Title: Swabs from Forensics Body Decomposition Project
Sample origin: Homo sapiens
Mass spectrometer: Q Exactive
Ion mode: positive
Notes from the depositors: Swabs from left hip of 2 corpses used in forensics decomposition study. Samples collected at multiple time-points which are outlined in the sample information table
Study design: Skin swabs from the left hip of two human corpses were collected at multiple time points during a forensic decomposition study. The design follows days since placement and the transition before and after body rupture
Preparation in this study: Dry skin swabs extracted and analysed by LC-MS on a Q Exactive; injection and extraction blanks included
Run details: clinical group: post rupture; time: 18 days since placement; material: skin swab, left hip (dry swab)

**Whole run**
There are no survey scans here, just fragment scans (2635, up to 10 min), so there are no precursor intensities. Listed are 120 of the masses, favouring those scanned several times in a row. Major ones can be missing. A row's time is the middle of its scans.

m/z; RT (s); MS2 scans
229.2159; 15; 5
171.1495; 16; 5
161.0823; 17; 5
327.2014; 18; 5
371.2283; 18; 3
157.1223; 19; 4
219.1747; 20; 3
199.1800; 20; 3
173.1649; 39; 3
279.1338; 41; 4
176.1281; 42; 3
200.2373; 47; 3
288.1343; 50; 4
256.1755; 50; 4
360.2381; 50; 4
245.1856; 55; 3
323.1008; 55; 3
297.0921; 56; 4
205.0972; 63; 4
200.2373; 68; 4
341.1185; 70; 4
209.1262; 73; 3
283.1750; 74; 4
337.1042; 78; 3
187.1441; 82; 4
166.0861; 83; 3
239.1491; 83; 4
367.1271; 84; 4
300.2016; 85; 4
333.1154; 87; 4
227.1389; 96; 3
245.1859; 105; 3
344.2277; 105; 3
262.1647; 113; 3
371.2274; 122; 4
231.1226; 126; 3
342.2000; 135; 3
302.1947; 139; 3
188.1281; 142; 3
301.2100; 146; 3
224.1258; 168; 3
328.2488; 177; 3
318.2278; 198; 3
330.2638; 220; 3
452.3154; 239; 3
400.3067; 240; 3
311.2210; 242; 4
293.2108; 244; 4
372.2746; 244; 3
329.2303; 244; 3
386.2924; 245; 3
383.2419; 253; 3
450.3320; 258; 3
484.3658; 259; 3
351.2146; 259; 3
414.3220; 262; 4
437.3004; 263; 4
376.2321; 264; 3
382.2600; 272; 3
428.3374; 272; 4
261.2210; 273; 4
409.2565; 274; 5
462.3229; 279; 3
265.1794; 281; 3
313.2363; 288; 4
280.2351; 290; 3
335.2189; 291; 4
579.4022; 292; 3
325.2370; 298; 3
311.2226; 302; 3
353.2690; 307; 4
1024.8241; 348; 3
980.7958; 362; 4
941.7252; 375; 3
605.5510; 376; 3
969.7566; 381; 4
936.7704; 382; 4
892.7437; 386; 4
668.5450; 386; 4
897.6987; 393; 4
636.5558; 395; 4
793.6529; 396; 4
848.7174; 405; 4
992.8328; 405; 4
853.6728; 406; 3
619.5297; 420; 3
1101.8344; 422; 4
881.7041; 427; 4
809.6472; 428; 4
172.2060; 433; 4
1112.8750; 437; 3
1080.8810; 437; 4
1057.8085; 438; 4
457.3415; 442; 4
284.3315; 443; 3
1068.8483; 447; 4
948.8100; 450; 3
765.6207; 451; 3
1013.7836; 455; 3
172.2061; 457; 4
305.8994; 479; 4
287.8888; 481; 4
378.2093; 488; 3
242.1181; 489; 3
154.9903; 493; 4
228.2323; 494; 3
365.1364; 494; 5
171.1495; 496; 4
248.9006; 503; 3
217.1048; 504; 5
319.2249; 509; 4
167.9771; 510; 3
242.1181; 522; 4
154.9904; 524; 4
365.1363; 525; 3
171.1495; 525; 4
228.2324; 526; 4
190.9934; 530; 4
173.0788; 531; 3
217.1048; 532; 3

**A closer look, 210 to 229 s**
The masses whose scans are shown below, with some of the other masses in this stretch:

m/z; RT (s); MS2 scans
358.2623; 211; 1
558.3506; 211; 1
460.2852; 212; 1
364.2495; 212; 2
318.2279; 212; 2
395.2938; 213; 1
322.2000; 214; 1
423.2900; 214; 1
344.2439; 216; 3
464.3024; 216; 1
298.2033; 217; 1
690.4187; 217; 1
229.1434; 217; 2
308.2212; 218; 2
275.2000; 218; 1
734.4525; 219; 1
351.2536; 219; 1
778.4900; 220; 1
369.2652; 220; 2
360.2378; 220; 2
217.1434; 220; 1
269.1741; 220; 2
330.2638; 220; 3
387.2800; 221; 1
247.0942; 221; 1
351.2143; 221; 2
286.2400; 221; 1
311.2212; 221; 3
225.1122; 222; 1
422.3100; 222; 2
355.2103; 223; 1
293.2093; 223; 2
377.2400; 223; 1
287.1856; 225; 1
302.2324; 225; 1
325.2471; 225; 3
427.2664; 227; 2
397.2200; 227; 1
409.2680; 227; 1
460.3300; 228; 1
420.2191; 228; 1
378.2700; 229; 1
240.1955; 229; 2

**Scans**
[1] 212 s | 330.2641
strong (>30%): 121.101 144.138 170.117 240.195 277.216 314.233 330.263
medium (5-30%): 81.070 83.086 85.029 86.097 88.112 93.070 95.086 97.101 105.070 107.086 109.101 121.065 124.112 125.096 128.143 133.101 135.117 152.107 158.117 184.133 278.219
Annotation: Composition C18H36NO4+; not identified further. This scan alone may not settle the call.
Assigned peaks:
  330.263 C18H36NO4+ precursor
  314.233 C17H32NO4+
  277.216 C18H29O2+
  240.195 C14H26NO2+
  184.133 C10H18NO2+
  170.117 C9H16NO2+
  158.117 C8H16NO2+
  152.107 C9H14NO+
  144.138 C8H18NO+
  135.117 C10H15+
  133.101 C10H13+
  128.143 C8H18N+
  125.096 C8H13O+
  124.112 C8H14N+
  121.065 C8H9O+
  109.101 C8H13+
  107.086 C8H11+
  105.070 C8H9+
  97.101 C7H13+
  95.086 C7H11+
  93.070 C7H9+
  88.112 C5H14N+
  86.097 C5H12N+
  85.029 C4H5O2+
  83.086 C6H11+
  81.070 C6H9+

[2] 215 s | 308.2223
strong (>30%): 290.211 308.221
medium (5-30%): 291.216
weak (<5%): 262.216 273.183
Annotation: Composition C18H30NO3+; not identified further.
Assigned peaks:
  308.221 C18H30NO3+ precursor
  290.211 C18H28NO2+
  262.216 C17H28NO+

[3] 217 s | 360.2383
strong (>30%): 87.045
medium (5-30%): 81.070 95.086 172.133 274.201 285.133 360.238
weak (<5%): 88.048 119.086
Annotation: Ion formula probably C18H34NO6+.
Assigned peaks:
  360.238 C18H34NO6+ precursor
  274.201 C14H28NO4+
  172.133 C9H18NO2+
  119.086 C9H11+
  95.086 C7H11+
  87.045 C4H7O2+
  81.070 C6H9+

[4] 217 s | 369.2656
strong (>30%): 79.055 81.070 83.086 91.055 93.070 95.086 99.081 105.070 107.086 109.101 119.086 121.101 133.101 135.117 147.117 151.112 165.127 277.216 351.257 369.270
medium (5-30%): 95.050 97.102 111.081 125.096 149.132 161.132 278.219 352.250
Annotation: Precursor loses H2O to 351.257. Small ions: 161.132 C12H17+, 149.132 C11H17+, 147.117 C11H15+, 135.117 C10H15+, 133.101 C10H13+, 125.096 C8H13O+, 119.086 C9H11+, 111.081 C7H11O+, 109.101 C8H13+, 107.086 C8H11+, 105.070 C8H9+, 99.081 C6H11O+, 97.102 C7H13+, 95.086 C7H11+, 95.050 C6H7O+, 93.070 C7H9+, 91.055 C7H7+, 83.086 C6H11+, 81.070 C6H9+, 79.055 C6H7+. Commonly read as 91.055 (benzyl or tropylium), though other structures fit. Tentative formulas, best first: C20H38N2O2P+ 0.09. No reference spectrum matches.

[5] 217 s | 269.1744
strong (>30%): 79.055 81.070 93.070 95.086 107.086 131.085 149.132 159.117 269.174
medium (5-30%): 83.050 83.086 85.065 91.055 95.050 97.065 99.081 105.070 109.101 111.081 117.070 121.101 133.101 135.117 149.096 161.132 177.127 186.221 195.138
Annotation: Composition C15H25O4+; not identified further.
Assigned peaks:
  269.174 C15H25O4+ precursor
  195.138 C12H19O2+
  177.127 C12H17O+
  161.132 C12H17+
  159.117 C12H15+
  149.132 C11H17+
  149.096 C10H13O+
  135.117 C10H15+
  133.101 C10H13+
  131.085 C10H11+
  117.070 C9H9+
  111.081 C7H11O+
  109.101 C8H13+
  107.086 C8H11+
  105.070 C8H9+
  99.081 C6H11O+
  97.065 C6H9O+
  95.086 C7H11+
  95.050 C6H7O+
  93.070 C7H9+
  91.055 C7H7+
  85.065 C5H9O+
  83.086 C6H11+
  83.050 C5H7O+
  81.070 C6H9+
  79.055 C6H7+

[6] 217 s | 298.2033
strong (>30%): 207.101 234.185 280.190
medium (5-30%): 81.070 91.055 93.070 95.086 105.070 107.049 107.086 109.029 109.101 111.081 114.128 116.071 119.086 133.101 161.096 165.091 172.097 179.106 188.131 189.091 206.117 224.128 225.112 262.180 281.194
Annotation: Small ions: 133.101 C10H13+, 119.086 C9H11+, 116.071 C5H10NO2+, 114.128 C7H16N+, 111.081 C7H11O+, 109.101 C8H13+, 109.029 C6H5O2+, 107.086 C8H11+, 107.049 C7H7O+, 105.070 C8H9+, 95.086 C7H11+, 93.070 C7H9+, 91.055 C7H7+, 81.070 C6H9+. Formula: undetermined. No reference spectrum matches.

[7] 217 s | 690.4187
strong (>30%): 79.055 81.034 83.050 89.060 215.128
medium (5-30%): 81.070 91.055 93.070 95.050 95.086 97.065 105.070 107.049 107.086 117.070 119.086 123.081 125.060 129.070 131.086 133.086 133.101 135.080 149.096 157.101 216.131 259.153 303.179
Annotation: Small ions: 157.101 C12H13+, 133.101 C10H13+, 131.086 C10H11+, 129.070 C10H9+, 125.060 C7H9O2+, 123.081 C8H11O+, 119.086 C9H11+, 117.070 C9H9+, 107.086 C8H11+, 107.049 C7H7O+, 105.070 C8H9+, 97.065 C6H9O+, 95.086 C7H11+, 95.050 C6H7O+, 93.070 C7H9+, 91.055 C7H7+, 89.060 C4H9O2+, 83.050 C5H7O+, 81.070 C6H9+, 81.034 C5H5O+, 79.055 C6H7+. Commonly read as 91.055 (benzyl or tropylium), 89.060 (polyethylene glycol unit), though other structures fit. Tentative formulas, best first: C38H60NO10+ 0.17. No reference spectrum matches.

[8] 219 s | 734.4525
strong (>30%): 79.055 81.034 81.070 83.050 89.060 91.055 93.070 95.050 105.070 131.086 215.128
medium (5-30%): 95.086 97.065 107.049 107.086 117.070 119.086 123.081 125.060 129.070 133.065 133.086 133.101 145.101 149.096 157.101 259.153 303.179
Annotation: Small ions: 157.101 C12H13+, 145.101 C11H13+, 133.101 C10H13+, 131.086 C10H11+, 129.070 C10H9+, 125.060 C7H9O2+, 123.081 C8H11O+, 119.086 C9H11+, 117.070 C9H9+, 107.086 C8H11+, 107.049 C7H7O+, 105.070 C8H9+, 97.065 C6H9O+, 95.086 C7H11+, 95.050 C6H7O+, 93.070 C7H9+, 91.055 C7H7+, 89.060 C4H9O2+, 83.050 C5H7O+, 81.070 C6H9+, 81.034 C5H5O+, 79.055 C6H7+. Commonly read as 91.055 (benzyl or tropylium), 89.060 (polyethylene glycol unit), though other structures fit. Tentative formulas, best first: C33H68NO16+ 0.42. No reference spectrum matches.

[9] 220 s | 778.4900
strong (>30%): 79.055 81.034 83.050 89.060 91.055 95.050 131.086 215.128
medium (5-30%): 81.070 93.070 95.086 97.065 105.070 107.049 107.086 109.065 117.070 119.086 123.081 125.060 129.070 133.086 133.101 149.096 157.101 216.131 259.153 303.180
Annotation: Small ions: 157.101 C12H13+, 133.101 C10H13+, 131.086 C10H11+, 129.070 C10H9+, 125.060 C7H9O2+, 123.081 C8H11O+, 119.086 C9H11+, 117.070 C9H9+, 109.065 C7H9O+, 107.086 C8H11+, 107.049 C7H7O+, 105.070 C8H9+, 97.065 C6H9O+, 95.086 C7H11+, 95.050 C6H7O+, 93.070 C7H9+, 91.055 C7H7+, 89.060 C4H9O2+, 83.050 C5H7O+, 81.070 C6H9+, 81.034 C5H5O+, 79.055 C6H7+. Commonly read as 91.055 (benzyl or tropylium), 89.060 (polyethylene glycol unit), though other structures fit. Formula: undetermined. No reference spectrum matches.

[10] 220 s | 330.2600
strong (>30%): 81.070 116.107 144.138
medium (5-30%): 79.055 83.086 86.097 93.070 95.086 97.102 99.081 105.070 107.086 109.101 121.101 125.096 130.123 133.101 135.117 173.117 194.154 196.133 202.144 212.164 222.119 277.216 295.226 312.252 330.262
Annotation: Small ions: 125.096 C8H13O+, 116.107 C6H14NO+, 109.101 C8H13+, 107.086 C8H11+, 105.070 C8H9+, 99.081 C6H11O+, 97.102 C7H13+, 95.086 C7H11+, 93.070 C7H9+, 86.097 C5H12N+, 83.086 C6H11+, 81.070 C6H9+, 79.055 C6H7+. Formula: undetermined. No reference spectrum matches.

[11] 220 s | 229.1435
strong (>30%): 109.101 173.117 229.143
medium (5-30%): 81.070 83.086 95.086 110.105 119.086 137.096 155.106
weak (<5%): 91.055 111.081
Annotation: Ion C12H21O4+, likely [M+H]+ of C12H20O4; structure open.
Assigned peaks:
  229.143 C12H21O4+ precursor
  173.117 C9H17O3+
  155.106 C9H15O2+
  137.096 C9H13O+
  119.086 C9H11+
  111.081 C7H11O+
  109.101 C8H13+
  95.086 C7H11+
  91.055 C7H7+
  83.086 C6H11+
  81.070 C6H9+

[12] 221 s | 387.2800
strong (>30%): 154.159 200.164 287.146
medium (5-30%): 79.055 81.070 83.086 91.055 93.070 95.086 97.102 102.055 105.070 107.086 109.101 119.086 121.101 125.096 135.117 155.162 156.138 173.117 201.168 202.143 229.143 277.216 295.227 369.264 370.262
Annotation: Small ions: 154.159 C10H20N+, 135.117 C10H15+, 125.096 C8H13O+, 119.086 C9H11+, 109.101 C8H13+, 107.086 C8H11+, 105.070 C8H9+, 102.055 C4H8NO2+, 97.102 C7H13+, 95.086 C7H11+, 93.070 C7H9+, 91.055 C7H7+, 83.086 C6H11+, 81.070 C6H9+, 79.055 C6H7+. Formula: undetermined. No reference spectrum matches.

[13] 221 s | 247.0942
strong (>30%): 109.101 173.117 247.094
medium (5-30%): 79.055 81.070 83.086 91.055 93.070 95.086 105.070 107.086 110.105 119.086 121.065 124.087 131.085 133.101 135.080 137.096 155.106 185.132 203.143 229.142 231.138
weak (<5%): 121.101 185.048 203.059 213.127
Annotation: Ion C12H16NaO4+, likely [M+Na]+ of C12H16O4; structure open. Another ion of the same compound would help confirm this.
Assigned peaks:
  247.094 C12H16NaO4+ precursor
  155.106 C9H15O2+
  137.096 C9H13O+
  135.080 C9H11O+
  133.101 C10H13+
  131.085 C10H11+
  121.065 C8H9O+
  119.086 C9H11+
  109.101 C8H13+
  107.086 C8H11+
  105.070 C8H9+
  95.086 C7H11+
  93.070 C7H9+
  91.055 C7H7+
  83.086 C6H11+
  81.070 C6H9+
  79.055 C6H7+

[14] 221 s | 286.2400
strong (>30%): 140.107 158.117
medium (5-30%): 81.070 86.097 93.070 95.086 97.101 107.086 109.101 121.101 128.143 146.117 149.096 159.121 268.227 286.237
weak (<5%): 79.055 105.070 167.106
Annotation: Ion formula probably C16H32NO3+.
Assigned peaks:
  286.237 C16H32NO3+ precursor
  268.227 C16H30NO2+
  158.117 C8H16NO2+
  149.096 C10H13O+
  146.117 C7H16NO2+
  140.107 C8H14NO+
  128.143 C8H18N+
  109.101 C8H13+
  107.086 C8H11+
  105.070 C8H9+
  97.101 C7H13+
  95.086 C7H11+
  93.070 C7H9+
  86.097 C5H12N+
  81.070 C6H9+
  79.055 C6H7+

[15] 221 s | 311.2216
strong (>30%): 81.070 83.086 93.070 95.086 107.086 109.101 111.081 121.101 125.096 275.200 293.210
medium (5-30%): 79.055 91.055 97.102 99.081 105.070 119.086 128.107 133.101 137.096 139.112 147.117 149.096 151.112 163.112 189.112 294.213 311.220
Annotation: Composition C18H31O4+; not identified further.
Assigned peaks:
  311.220 C18H31O4+ precursor
  293.210 C18H29O3+
  275.200 C18H27O2+
  189.112 C9H17O4+
  163.112 C11H15O+
  151.112 C10H15O+
  149.096 C10H13O+
  147.117 C11H15+
  139.112 C9H15O+
  137.096 C9H13O+
  133.101 C10H13+
  125.096 C8H13O+
  119.086 C9H11+
  111.081 C7H11O+
  109.101 C8H13+
  107.086 C8H11+
  105.070 C8H9+
  99.081 C6H11O+
  97.102 C7H13+
  95.086 C7H11+
  93.070 C7H9+
  91.055 C7H7+
  83.086 C6H11+
  81.070 C6H9+
  79.055 C6H7+

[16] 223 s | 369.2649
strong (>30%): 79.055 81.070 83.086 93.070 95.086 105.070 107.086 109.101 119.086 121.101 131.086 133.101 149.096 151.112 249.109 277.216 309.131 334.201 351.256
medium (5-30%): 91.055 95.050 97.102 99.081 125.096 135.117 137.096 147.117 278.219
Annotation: Precursor loses H2O to 351.256. Small ions: 147.117 C11H15+, 135.117 C10H15+, 133.101 C10H13+, 131.086 C10H11+, 119.086 C9H11+, 109.101 C8H13+, 107.086 C8H11+, 105.070 C8H9+, 99.081 C6H11O+, 97.102 C7H13+, 95.086 C7H11+, 95.050 C6H7O+, 93.070 C7H9+, 91.055 C7H7+, 83.086 C6H11+, 81.070 C6H9+, 79.055 C6H7+. Commonly read as 91.055 (benzyl or tropylium), though other structures fit. Formula: undetermined. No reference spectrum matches.

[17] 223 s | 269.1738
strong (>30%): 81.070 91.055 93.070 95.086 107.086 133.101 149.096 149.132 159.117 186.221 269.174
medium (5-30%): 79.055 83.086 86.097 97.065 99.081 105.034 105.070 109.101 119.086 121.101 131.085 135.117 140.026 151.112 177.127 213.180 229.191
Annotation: Small ions: 149.132 C11H17+, 135.117 C10H15+, 133.101 C10H13+, 119.086 C9H11+, 109.101 C8H13+, 107.086 C8H11+, 105.070 C8H9+, 99.081 C6H11O+, 97.065 C6H9O+, 95.086 C7H11+, 93.070 C7H9+, 91.055 C7H7+, 86.097 C5H12N+, 83.086 C6H11+, 81.070 C6H9+, 79.055 C6H7+. Commonly read as 91.055 (benzyl or tropylium), 86.097 (leucine or isoleucine immonium), though other structures fit. Formula: undetermined. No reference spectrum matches.

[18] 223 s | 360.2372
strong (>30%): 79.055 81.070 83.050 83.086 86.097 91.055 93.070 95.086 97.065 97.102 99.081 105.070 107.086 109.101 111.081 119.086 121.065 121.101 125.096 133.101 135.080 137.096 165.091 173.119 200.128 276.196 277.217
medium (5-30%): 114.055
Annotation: Ion formula probably C18H34NO6+.
Assigned peaks:
  276.196 C17H26NO2+
  200.128 C10H18NO3+
  173.119 C12H15N+•
  165.091 C10H13O2+
  137.096 C9H13O+
  135.080 C9H11O+
  133.101 C10H13+
  125.096 C8H13O+
  121.065 C8H9O+
  119.086 C9H11+
  114.055 C5H8NO2+
  111.081 C7H11O+
  109.101 C8H13+
  107.086 C8H11+
  105.070 C8H9+
  99.081 C6H11O+
  97.102 C7H13+
  97.065 C6H9O+
  95.086 C7H11+
  93.070 C7H9+
  91.055 C7H7+
  86.097 C5H12N+
  83.086 C6H11+
  83.050 C5H7O+
  81.070 C6H9+
  79.055 C6H7+

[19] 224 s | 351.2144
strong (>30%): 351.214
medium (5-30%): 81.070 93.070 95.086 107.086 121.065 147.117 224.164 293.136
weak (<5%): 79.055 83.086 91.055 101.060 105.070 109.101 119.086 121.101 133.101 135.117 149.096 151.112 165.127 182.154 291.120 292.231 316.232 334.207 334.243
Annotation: Small ions: 147.117 C11H15+, 135.117 C10H15+, 133.101 C10H13+, 121.065 C8H9O+, 119.086 C9H11+, 109.101 C8H13+, 107.086 C8H11+, 105.070 C8H9+, 101.060 C5H9O2+, 95.086 C7H11+, 93.070 C7H9+, 91.055 C7H7+, 83.086 C6H11+, 81.070 C6H9+, 79.055 C6H7+. Commonly read as 91.055 (benzyl or tropylium), though other structures fit. Formula: undetermined. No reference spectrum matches.

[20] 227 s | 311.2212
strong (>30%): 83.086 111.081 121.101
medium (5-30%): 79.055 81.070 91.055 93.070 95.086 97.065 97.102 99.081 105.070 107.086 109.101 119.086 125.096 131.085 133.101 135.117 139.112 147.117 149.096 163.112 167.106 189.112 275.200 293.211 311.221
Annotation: Composition C18H31O4+; not identified further.
Assigned peaks:
  311.221 C18H31O4+ precursor
  293.211 C18H29O3+
  275.200 C18H27O2+
  189.112 C9H17O4+
  167.106 C10H15O2+
  163.112 C11H15O+
  149.096 C10H13O+
  147.117 C11H15+
  139.112 C9H15O+
  135.117 C10H15+
  133.101 C10H13+
  131.085 C10H11+
  125.096 C8H13O+
  119.086 C9H11+
  111.081 C7H11O+
  109.101 C8H13+
  107.086 C8H11+
  105.070 C8H9+
  99.081 C6H11O+
  97.102 C7H13+
  97.065 C6H9O+
  95.086 C7H11+
  93.070 C7H9+
  91.055 C7H7+
  83.086 C6H11+
  81.070 C6H9+
  79.055 C6H7+

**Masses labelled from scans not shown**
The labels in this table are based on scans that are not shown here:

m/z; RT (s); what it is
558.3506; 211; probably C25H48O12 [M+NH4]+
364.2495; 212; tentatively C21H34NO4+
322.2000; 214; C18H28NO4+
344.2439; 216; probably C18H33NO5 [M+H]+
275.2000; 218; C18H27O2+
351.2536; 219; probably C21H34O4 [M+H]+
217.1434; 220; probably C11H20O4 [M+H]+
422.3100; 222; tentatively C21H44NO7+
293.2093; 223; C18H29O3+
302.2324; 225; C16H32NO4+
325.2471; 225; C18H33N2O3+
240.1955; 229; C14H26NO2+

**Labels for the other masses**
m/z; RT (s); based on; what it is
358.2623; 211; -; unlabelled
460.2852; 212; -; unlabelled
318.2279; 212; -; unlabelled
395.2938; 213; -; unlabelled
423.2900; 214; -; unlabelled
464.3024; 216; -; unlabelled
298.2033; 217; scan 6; unlabelled
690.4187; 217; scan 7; unlabelled
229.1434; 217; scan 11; probably C12H20O4 [M+H]+
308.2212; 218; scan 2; C18H30NO3+
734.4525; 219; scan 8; unlabelled
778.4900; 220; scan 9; unlabelled
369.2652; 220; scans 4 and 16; unlabelled
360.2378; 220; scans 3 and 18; tentatively C18H34NO6+
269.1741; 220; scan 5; C15H25O4+
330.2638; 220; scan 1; probably C18H36NO4+
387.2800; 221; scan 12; unlabelled
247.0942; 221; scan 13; probably C12H16O4 [M+Na]+
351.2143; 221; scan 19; unlabelled
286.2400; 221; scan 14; tentatively C16H32NO3+
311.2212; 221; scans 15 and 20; C18H31O4+
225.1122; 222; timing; probably [M+H]+ of the molecule that gives 247.0942 (C12H16O4)
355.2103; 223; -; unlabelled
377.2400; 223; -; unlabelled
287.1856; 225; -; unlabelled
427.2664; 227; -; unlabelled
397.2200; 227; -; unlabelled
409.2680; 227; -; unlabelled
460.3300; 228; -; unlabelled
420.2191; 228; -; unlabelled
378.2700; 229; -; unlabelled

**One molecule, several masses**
- At 221 s, 2 masses probably come from one molecule, C12H16O4: 247.0942 [M+Na]+ and 225.1122 [M+H]+.